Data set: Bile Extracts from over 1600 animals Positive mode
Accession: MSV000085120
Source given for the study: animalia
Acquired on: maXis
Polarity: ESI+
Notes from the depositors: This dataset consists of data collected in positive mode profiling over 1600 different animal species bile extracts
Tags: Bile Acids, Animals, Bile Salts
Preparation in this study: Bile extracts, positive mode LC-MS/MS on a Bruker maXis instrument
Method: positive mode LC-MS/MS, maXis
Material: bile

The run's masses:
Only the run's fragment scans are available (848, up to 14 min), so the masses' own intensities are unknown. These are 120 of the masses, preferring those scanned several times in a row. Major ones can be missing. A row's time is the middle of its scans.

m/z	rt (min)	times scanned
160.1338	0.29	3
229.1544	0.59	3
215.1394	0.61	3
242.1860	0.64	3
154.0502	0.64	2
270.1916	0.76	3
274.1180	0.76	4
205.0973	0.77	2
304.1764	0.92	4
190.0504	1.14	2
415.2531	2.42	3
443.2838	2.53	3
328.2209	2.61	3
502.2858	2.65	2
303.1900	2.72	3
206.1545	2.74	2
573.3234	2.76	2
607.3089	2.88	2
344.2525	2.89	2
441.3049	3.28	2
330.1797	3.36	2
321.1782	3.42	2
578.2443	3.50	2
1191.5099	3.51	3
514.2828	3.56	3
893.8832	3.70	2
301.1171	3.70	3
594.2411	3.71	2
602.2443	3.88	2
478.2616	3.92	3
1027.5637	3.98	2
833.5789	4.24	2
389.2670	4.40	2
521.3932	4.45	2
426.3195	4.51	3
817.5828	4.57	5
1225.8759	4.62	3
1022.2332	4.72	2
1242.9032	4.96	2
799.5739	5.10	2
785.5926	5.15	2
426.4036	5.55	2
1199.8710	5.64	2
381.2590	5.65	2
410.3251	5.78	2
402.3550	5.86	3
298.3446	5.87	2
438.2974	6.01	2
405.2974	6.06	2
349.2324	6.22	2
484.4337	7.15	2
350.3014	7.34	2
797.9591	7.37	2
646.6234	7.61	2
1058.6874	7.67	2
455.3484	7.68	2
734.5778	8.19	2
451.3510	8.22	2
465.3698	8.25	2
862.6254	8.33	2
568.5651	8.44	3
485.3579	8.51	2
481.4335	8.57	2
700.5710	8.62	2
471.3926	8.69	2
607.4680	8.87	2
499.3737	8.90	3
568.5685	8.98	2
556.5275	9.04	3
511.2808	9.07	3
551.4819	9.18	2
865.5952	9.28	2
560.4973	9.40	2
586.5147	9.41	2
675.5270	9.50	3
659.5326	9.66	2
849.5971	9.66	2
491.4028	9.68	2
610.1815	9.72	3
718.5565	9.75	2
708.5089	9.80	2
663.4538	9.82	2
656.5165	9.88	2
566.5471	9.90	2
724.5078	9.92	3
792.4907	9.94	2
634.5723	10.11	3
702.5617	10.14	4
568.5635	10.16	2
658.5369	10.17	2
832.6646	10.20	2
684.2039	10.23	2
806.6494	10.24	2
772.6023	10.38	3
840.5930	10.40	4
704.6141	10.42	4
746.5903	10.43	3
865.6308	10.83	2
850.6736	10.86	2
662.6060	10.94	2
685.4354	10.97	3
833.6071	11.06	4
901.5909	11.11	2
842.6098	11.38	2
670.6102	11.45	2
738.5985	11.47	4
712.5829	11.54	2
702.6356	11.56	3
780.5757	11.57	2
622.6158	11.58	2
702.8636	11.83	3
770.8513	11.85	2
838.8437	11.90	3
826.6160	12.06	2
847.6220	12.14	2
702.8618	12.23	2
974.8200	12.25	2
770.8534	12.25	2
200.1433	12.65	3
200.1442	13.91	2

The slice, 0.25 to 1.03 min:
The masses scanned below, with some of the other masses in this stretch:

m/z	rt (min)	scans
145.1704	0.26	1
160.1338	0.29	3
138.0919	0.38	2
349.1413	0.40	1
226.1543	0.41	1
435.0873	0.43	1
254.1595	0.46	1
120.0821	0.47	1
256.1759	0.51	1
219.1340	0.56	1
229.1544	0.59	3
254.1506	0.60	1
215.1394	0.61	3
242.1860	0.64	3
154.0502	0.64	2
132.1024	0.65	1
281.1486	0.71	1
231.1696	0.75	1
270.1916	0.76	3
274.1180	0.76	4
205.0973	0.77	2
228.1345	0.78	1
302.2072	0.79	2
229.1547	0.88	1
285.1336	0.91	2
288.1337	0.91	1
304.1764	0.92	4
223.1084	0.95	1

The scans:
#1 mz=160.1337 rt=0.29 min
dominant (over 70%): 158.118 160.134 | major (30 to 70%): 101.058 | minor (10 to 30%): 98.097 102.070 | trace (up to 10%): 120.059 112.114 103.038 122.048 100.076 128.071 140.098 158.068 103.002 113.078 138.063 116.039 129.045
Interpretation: Fragments with one fitting formula: 98.097 C6H12N+.

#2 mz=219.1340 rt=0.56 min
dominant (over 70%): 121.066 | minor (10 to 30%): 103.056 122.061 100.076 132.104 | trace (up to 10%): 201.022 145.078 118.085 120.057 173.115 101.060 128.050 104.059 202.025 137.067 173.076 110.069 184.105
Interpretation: Formula candidates: C9H19N2O4+ 0.31. Fragments with one fitting formula: 118.085 C5H12NO2+.

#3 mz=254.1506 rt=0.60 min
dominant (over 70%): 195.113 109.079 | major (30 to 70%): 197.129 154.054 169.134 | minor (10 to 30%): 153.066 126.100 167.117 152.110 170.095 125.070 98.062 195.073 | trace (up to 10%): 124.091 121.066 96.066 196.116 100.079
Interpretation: Formula candidates: C10H25NO4P+ 0.20. Fragments with one fitting formula: 98.062 C5H8NO+.

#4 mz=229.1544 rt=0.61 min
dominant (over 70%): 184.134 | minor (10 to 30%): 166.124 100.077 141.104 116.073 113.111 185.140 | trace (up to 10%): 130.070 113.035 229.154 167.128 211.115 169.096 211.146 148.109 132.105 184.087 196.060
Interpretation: Best ion formula, uncertain: C11H21N2O3+. Confidence 0.71. Likely class: Carboxylic acids and derivatives.
Assigned peaks:
m/z 100.077 C5H10NO+ loss of C6H11NO2
m/z 113.035 C4H5N2O2+ loss of C7H16O
m/z 166.124 C10H16NO+ loss of CH5NO2
m/z 169.096 C8H13N2O2+ loss of C3H8O
m/z 184.134 C10H18NO2+ loss of CH3NO
m/z 211.146 C11H19N2O2+ loss of H2O
m/z 229.154 precursor

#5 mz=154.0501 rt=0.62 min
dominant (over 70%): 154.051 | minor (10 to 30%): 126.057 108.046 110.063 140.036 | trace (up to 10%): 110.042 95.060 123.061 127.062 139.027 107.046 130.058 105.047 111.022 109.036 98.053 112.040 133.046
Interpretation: Ion C7H8NO3+, likely [M+H]+ of C7H7NO3; structure open.

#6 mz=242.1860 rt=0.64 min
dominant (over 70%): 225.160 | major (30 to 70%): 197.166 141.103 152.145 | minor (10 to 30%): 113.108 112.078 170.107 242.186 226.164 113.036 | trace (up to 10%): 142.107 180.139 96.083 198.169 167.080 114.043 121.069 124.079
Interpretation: Formula candidates: C12H24N3O2+ 0.93. Top candidate: [M+H]+ of C12H23N3O2. If C12H24N3O2+: fragments: 225.160 C12H21N2O2+, 197.166 C11H21N2O+, 180.139 C11H18NO+, 141.103 C7H13N2O+, 113.108 C6H13N2+, 113.036 C4H5N2O2+. Losses from the precursor: NH3 to 225.160, CH3NO to 197.166.

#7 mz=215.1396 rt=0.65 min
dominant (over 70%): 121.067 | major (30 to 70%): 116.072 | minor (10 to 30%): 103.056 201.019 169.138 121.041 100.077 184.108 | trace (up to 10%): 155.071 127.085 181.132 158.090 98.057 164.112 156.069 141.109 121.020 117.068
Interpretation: Best ion formula, uncertain: C10H19N2O3+. This scan alone may not settle the call. Some main peaks are unassigned, so the spectrum may be mixed.

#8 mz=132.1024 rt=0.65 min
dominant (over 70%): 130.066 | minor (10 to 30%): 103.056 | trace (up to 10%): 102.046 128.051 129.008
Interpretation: Best ion formula, uncertain: C6H14NO2+. Some main peaks are unassigned, so the spectrum may be mixed.

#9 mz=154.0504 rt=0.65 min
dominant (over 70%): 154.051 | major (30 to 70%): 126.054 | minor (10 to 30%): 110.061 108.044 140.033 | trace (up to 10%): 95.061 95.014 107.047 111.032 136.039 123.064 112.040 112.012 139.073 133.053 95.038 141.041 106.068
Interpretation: Ion C7H8NO3+, likely [M+H]+ of C7H7NO3; structure open. Confidence 0.85.
Assigned peaks:
m/z 108.044 C6H6NO+ loss of CH2O2
m/z 110.061 C6H8NO+ loss of CO2
m/z 112.040 C5H6NO2+ loss of C2H2O
m/z 126.054 C6H8NO2+ loss of CO
m/z 136.039 C7H6NO2+ loss of H2O
m/z 140.033 C6H6NO3+ loss of CH2
m/z 154.051 precursor
Ranked candidates for C7H7NO3 [M+H]+:
5-hydroxy-6-methylpyridine-3-carboxylic acid, Cc1ncc(C(=O)O)cc1O (0.10)
1,3a,4,6-tetrahydropyrano[4,3-b]pyrrole-2,3-dione, O=C1NC2=CCOCC2C1=O (0.06)
3-amino-5-hydroxybenzoic acid, Nc1cc(O)cc(C(=O)O)c1 (0.04)
not listed (0.80)

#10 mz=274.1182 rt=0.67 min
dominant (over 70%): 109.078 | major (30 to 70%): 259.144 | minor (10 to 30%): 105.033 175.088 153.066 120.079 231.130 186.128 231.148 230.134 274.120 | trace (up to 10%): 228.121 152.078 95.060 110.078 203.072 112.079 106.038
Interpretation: Best ion formula, uncertain: C14H16N3O3+. Some main peaks are unassigned, so the spectrum may be mixed.

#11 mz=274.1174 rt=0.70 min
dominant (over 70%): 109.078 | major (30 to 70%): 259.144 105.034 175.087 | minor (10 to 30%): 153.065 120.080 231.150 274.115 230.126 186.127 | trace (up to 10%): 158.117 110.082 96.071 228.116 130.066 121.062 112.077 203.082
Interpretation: Best ion formula, uncertain: C14H16N3O3+.

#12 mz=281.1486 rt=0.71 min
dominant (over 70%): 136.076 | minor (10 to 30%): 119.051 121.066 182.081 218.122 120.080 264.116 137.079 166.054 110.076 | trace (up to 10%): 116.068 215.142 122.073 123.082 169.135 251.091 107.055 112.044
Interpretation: Ion C14H21N2O4+, likely [M+H]+ of C14H20N2O4; structure open. Confidence 0.79. Likely class: Carboxylic acids and derivatives.
Assigned peaks:
m/z 120.080 C8H10N+ loss of C6H11NO4
m/z 121.066 C8H9O+ loss of C6H12N2O3
m/z 136.076 C8H10NO+ loss of C6H11NO3
m/z 182.081 C9H12NO3+ loss of C5H9NO
Ranked candidates for C14H20N2O4 [M+H]+:
Tyrosyl-Valine, CC(C)C(NC(=O)C(N)Cc1ccc(O)cc1)C(=O)O (0.05)
CCCC(NC(=O)C(N)Cc1ccc(O)cc1)C(=O)O (in silico) (0.04)
CCCC(N)C(=O)NC(Cc1ccc(O)cc1)C(=O)O (0.03)
not listed (0.88)

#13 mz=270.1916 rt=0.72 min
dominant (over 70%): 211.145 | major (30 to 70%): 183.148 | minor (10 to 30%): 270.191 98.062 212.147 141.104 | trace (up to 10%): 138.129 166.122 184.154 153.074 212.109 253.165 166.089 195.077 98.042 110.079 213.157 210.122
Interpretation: [M+H]+ of C12H23N5O2; a weak lead is cyclo(L-Leu-Arg), CC(C)CC1NC(=O)C(CCCNC(=N)N)NC1=O or something close to it. Confidence 0.51. Likely class: Carboxylic acids and derivatives.
Assigned peaks:
m/z 138.129 C9H16N+ loss of C3H8N4O2
m/z 166.122 C10H16NO+ loss of C2H8N4O
m/z 183.148 C10H19N2O+ loss of C2H5N3O
m/z 211.145 C11H19N2O2+ loss of CH5N3
m/z 270.191 precursor
Ranked candidates for C12H23N5O2 [M+H]+:
cyclo(L-Leu-Arg), CC(C)CC1NC(=O)C(CCCNC(=N)N)NC1=O (0.43)
CCC(C)C1NC(=O)C(CCCNC(=N)N)NC1=O (in silico) (0.06)
not listed (0.51)

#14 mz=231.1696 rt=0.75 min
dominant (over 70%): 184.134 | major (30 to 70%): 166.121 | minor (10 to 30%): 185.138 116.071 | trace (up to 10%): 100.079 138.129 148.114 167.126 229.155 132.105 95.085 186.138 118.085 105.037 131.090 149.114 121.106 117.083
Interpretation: Fragments with one fitting formula: 116.071 C5H10NO2+.

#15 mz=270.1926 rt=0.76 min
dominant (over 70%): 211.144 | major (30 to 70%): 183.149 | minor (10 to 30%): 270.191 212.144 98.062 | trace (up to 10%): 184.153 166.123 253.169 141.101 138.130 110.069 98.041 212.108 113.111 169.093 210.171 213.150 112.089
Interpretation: [M+H]+ of C12H23N5O2; a weak lead is cyclo(L-Leu-Arg), CC(C)CC1NC(=O)C(CCCNC(=N)N)NC1=O or something close to it. Confidence 0.61. Likely class: Carboxylic acids and derivatives.
Assigned peaks:
m/z 166.123 C10H16NO+ loss of C2H8N4O
m/z 183.149 C10H19N2O+ loss of C2H5N3O
m/z 211.144 C11H19N2O2+ loss of CH5N3
m/z 270.191 precursor

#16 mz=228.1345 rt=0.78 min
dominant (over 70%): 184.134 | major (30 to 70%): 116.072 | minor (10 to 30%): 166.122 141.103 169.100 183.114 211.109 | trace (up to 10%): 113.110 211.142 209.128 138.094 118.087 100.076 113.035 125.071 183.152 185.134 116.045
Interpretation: Best ion formula, uncertain: C10H18N3O3+. This spectrum alone may not be enough to confirm it.

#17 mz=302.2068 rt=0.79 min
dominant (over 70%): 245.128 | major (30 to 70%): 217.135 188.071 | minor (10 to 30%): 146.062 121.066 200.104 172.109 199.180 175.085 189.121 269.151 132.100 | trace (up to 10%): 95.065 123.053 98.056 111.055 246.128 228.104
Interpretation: Best ion formula, uncertain: C14H28N3O4+. This spectrum alone may not be enough to confirm it. Some main peaks are unassigned, so the spectrum may be mixed.

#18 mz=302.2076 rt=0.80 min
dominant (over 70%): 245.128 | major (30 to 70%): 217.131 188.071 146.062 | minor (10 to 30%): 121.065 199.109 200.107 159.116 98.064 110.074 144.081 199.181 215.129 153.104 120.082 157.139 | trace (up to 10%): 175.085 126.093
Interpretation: Unknown.

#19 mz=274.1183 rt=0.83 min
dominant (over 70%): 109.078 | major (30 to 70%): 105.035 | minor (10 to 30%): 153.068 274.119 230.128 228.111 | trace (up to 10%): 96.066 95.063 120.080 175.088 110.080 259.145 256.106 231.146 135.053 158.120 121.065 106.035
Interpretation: Formula candidates: C14H16N3O3+ 0.75. Top candidate: [M+H]+ of C14H15N3O3. If C14H16N3O3+: assigned product ions: 256.106 C14H14N3O2+, 230.128 C13H16N3O+, 120.080 C8H10N+, 109.078 C6H9N2+, 105.035 C7H5O+.

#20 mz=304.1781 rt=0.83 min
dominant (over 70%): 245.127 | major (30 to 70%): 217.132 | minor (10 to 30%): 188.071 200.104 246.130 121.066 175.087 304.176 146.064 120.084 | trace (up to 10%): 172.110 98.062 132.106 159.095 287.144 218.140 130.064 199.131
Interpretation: Best ion formula, uncertain: C15H22N5O2+. Confidence 0.72.
Assigned peaks:
m/z 98.062 C5H8NO+
m/z 121.066 C8H9O+ loss of C7H13N5O
m/z 130.064 C9H8N+ loss of C6H14N4O2
m/z 175.087 C10H11N2O+ loss of C5H11N3O
m/z 188.071 C11H10NO2+ loss of C4H12N4
m/z 218.140 C11H16N5+ loss of C4H6O2
m/z 304.176 precursor
Ranked candidates for C15H21N5O2 [M+H]+:
N=C(N)NCCCC1NC(=O)C(Cc2ccccc2)NC1=O (0.39)
not listed (0.61)

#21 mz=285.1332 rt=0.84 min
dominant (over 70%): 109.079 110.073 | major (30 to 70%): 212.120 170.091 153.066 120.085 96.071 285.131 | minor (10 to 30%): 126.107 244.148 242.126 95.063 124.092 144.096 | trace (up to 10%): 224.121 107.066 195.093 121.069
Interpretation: No confident match or formula.

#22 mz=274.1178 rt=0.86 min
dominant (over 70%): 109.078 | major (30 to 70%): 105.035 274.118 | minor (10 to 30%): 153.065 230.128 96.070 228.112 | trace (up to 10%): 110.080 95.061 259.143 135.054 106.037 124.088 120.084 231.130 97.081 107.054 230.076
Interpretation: Losses from the precursor: CO2 to 230.128. Fragments with one fitting formula: 95.061 C5H7N2+.

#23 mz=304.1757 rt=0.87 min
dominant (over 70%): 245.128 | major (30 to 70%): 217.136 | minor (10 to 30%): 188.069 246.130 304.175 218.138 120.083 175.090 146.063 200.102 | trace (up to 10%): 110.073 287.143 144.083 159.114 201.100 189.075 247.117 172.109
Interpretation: Ion formula C15H22N5O2+; adduct and structure open. This scan alone may not settle the call.

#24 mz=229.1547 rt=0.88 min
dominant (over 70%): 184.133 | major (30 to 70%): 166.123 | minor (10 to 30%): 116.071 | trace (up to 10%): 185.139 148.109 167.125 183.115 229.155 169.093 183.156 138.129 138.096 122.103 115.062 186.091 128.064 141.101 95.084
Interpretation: Ion C11H21N2O3+, likely [M+H]+ of C11H20N2O3; structure open. Confidence 0.85. Likely class: Carboxylic acids and derivatives.
Assigned peaks:
m/z 116.071 C5H10NO2+ loss of C6H11NO
m/z 166.123 C10H16NO+ loss of CH5NO2
m/z 184.133 C10H18NO2+ loss of CH3NO
m/z 229.155 precursor

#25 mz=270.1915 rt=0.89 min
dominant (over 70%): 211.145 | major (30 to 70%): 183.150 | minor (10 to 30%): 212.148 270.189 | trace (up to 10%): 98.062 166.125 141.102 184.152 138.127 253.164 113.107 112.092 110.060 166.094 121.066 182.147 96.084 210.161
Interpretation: [M+H]+ of C12H23N5O2; a weak lead is cyclo(L-Leu-Arg), CC(C)CC1NC(=O)C(CCCNC(=N)N)NC1=O or something close to it. Confidence 0.63.
Assigned peaks:
m/z 138.127 C9H16N+ loss of C3H8N4O2
m/z 141.102 C7H13N2O+ loss of C5H11N3O
m/z 183.150 C10H19N2O+ loss of C2H5N3O
m/z 211.145 C11H19N2O2+ loss of CH5N3

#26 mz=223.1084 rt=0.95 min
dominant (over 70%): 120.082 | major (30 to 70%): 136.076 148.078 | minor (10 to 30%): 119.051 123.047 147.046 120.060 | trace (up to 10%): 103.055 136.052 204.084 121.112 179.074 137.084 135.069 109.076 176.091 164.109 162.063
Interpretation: Ion C11H15N2O3+, likely [M+H]+ of C11H14N2O3; structure open. This scan alone may not settle the call. Confidence 0.89.
Assigned peaks:
m/z 103.055 C8H7+ loss of C3H8N2O3
m/z 109.076 C6H9N2+ loss of C5H6O3
m/z 120.082 C8H10N+ loss of C3H5NO3
m/z 136.076 C8H10NO+ loss of C3H5NO2
Ranked candidates for C11H14N2O3 [M+H]+:
Glycyl-phenylalanine, NCC(=O)NC(Cc1ccccc1)C(=O)O (0.25)
2-(methylcarbamoylamino)-3-phenylpropanoic acid, CNC(=O)NC(Cc1ccccc1)C(=O)O (0.04)
not listed (0.71)

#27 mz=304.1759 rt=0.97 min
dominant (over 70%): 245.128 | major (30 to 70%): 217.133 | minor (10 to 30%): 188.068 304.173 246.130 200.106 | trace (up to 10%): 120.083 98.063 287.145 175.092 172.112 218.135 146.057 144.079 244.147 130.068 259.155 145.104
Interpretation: [M+H]+ of C15H21N5O2; probably N=C(N)NCCCC1NC(=O)C(Cc2ccccc2)NC1=O or a near isomer. Confidence 0.72.
Assigned peaks:
m/z 172.112 C12H14N+ loss of C3H8N4O2
m/z 200.106 C13H14NO+ loss of C2H8N4O
m/z 217.133 C13H17N2O+ loss of C2H5N3O
m/z 245.128 C14H17N2O2+ loss of CH5N3

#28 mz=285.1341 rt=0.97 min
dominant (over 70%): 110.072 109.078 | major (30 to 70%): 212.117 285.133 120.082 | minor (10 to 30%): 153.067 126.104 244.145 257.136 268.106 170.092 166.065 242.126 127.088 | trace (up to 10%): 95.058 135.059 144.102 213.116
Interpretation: Formula candidates: C15H17N4O2+ 0.86. Top candidate: [M+H]+ of C15H16N4O2. If C15H17N4O2+: fragments: 212.117 C13H14N3+, 170.092 C7H12N3O2+, 166.065 C12H8N+, 153.067 C7H9N2O2+, 127.088 C6H11N2O+, 120.082 C8H10N+, 110.072 C5H8N3+, 109.078 C6H9N2+.

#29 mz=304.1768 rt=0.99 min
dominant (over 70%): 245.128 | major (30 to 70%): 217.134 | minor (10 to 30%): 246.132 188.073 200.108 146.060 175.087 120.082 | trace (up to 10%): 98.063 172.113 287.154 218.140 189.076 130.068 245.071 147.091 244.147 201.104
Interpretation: [M+H]+ of C15H21N5O2; probably N=C(N)NCCCC1NC(=O)C(Cc2ccccc2)NC1=O or a near isomer. Confidence 0.72. Likely class: Carboxylic acids and derivatives.
Assigned peaks:
m/z 120.082 C8H10N+ loss of C7H12N4O2
m/z 146.060 C9H8NO+ loss of C6H14N4O
m/z 172.113 C12H14N+ loss of C3H8N4O2
m/z 175.087 C10H11N2O+ loss of C5H11N3O
m/z 188.073 C11H10NO2+ loss of C4H12N4
m/z 200.108 C13H14NO+ loss of C2H8N4O
m/z 217.134 C13H17N2O+ loss of C2H5N3O
m/z 245.128 C14H17N2O2+ loss of CH5N3

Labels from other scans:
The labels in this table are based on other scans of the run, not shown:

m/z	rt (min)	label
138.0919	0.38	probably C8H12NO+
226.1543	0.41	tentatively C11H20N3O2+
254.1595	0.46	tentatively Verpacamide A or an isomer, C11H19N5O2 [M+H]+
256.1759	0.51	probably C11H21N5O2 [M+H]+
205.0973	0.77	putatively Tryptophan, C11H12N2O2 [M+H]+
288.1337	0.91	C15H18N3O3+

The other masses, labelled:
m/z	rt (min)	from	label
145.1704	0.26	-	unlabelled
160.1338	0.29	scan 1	unlabelled
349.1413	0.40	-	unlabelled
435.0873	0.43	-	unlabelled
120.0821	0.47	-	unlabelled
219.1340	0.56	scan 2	unlabelled
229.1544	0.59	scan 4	tentatively C11H21N2O3+
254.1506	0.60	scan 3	unlabelled
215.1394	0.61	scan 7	tentatively C10H19N2O3+ (the spectrum may be mixed)
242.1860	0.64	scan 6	unlabelled
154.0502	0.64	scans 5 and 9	probably C7H7NO3 [M+H]+
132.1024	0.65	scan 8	tentatively C6H14NO2+ (the spectrum may be mixed)
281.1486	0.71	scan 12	probably C14H20N2O4 [M+H]+
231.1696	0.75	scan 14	unlabelled
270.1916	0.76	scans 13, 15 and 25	tentatively cyclo(L-Leu-Arg) or an isomer, C12H23N5O2 [M+H]+
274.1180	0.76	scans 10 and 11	tentatively C14H16N3O3+ (the spectrum may be mixed)
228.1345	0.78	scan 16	tentatively C10H18N3O3+
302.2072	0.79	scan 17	tentatively C14H28N3O4+ (the spectrum may be mixed)
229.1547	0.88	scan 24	probably C11H20N2O3 [M+H]+
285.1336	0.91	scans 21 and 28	unlabelled
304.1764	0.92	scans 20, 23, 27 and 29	likely N=C(N)NCCCC1NC(=O)C(Cc2ccccc2)NC1=O or an isomer, C15H21N5O2 [M+H]+
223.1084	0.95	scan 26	probably C11H14N2O3 [M+H]+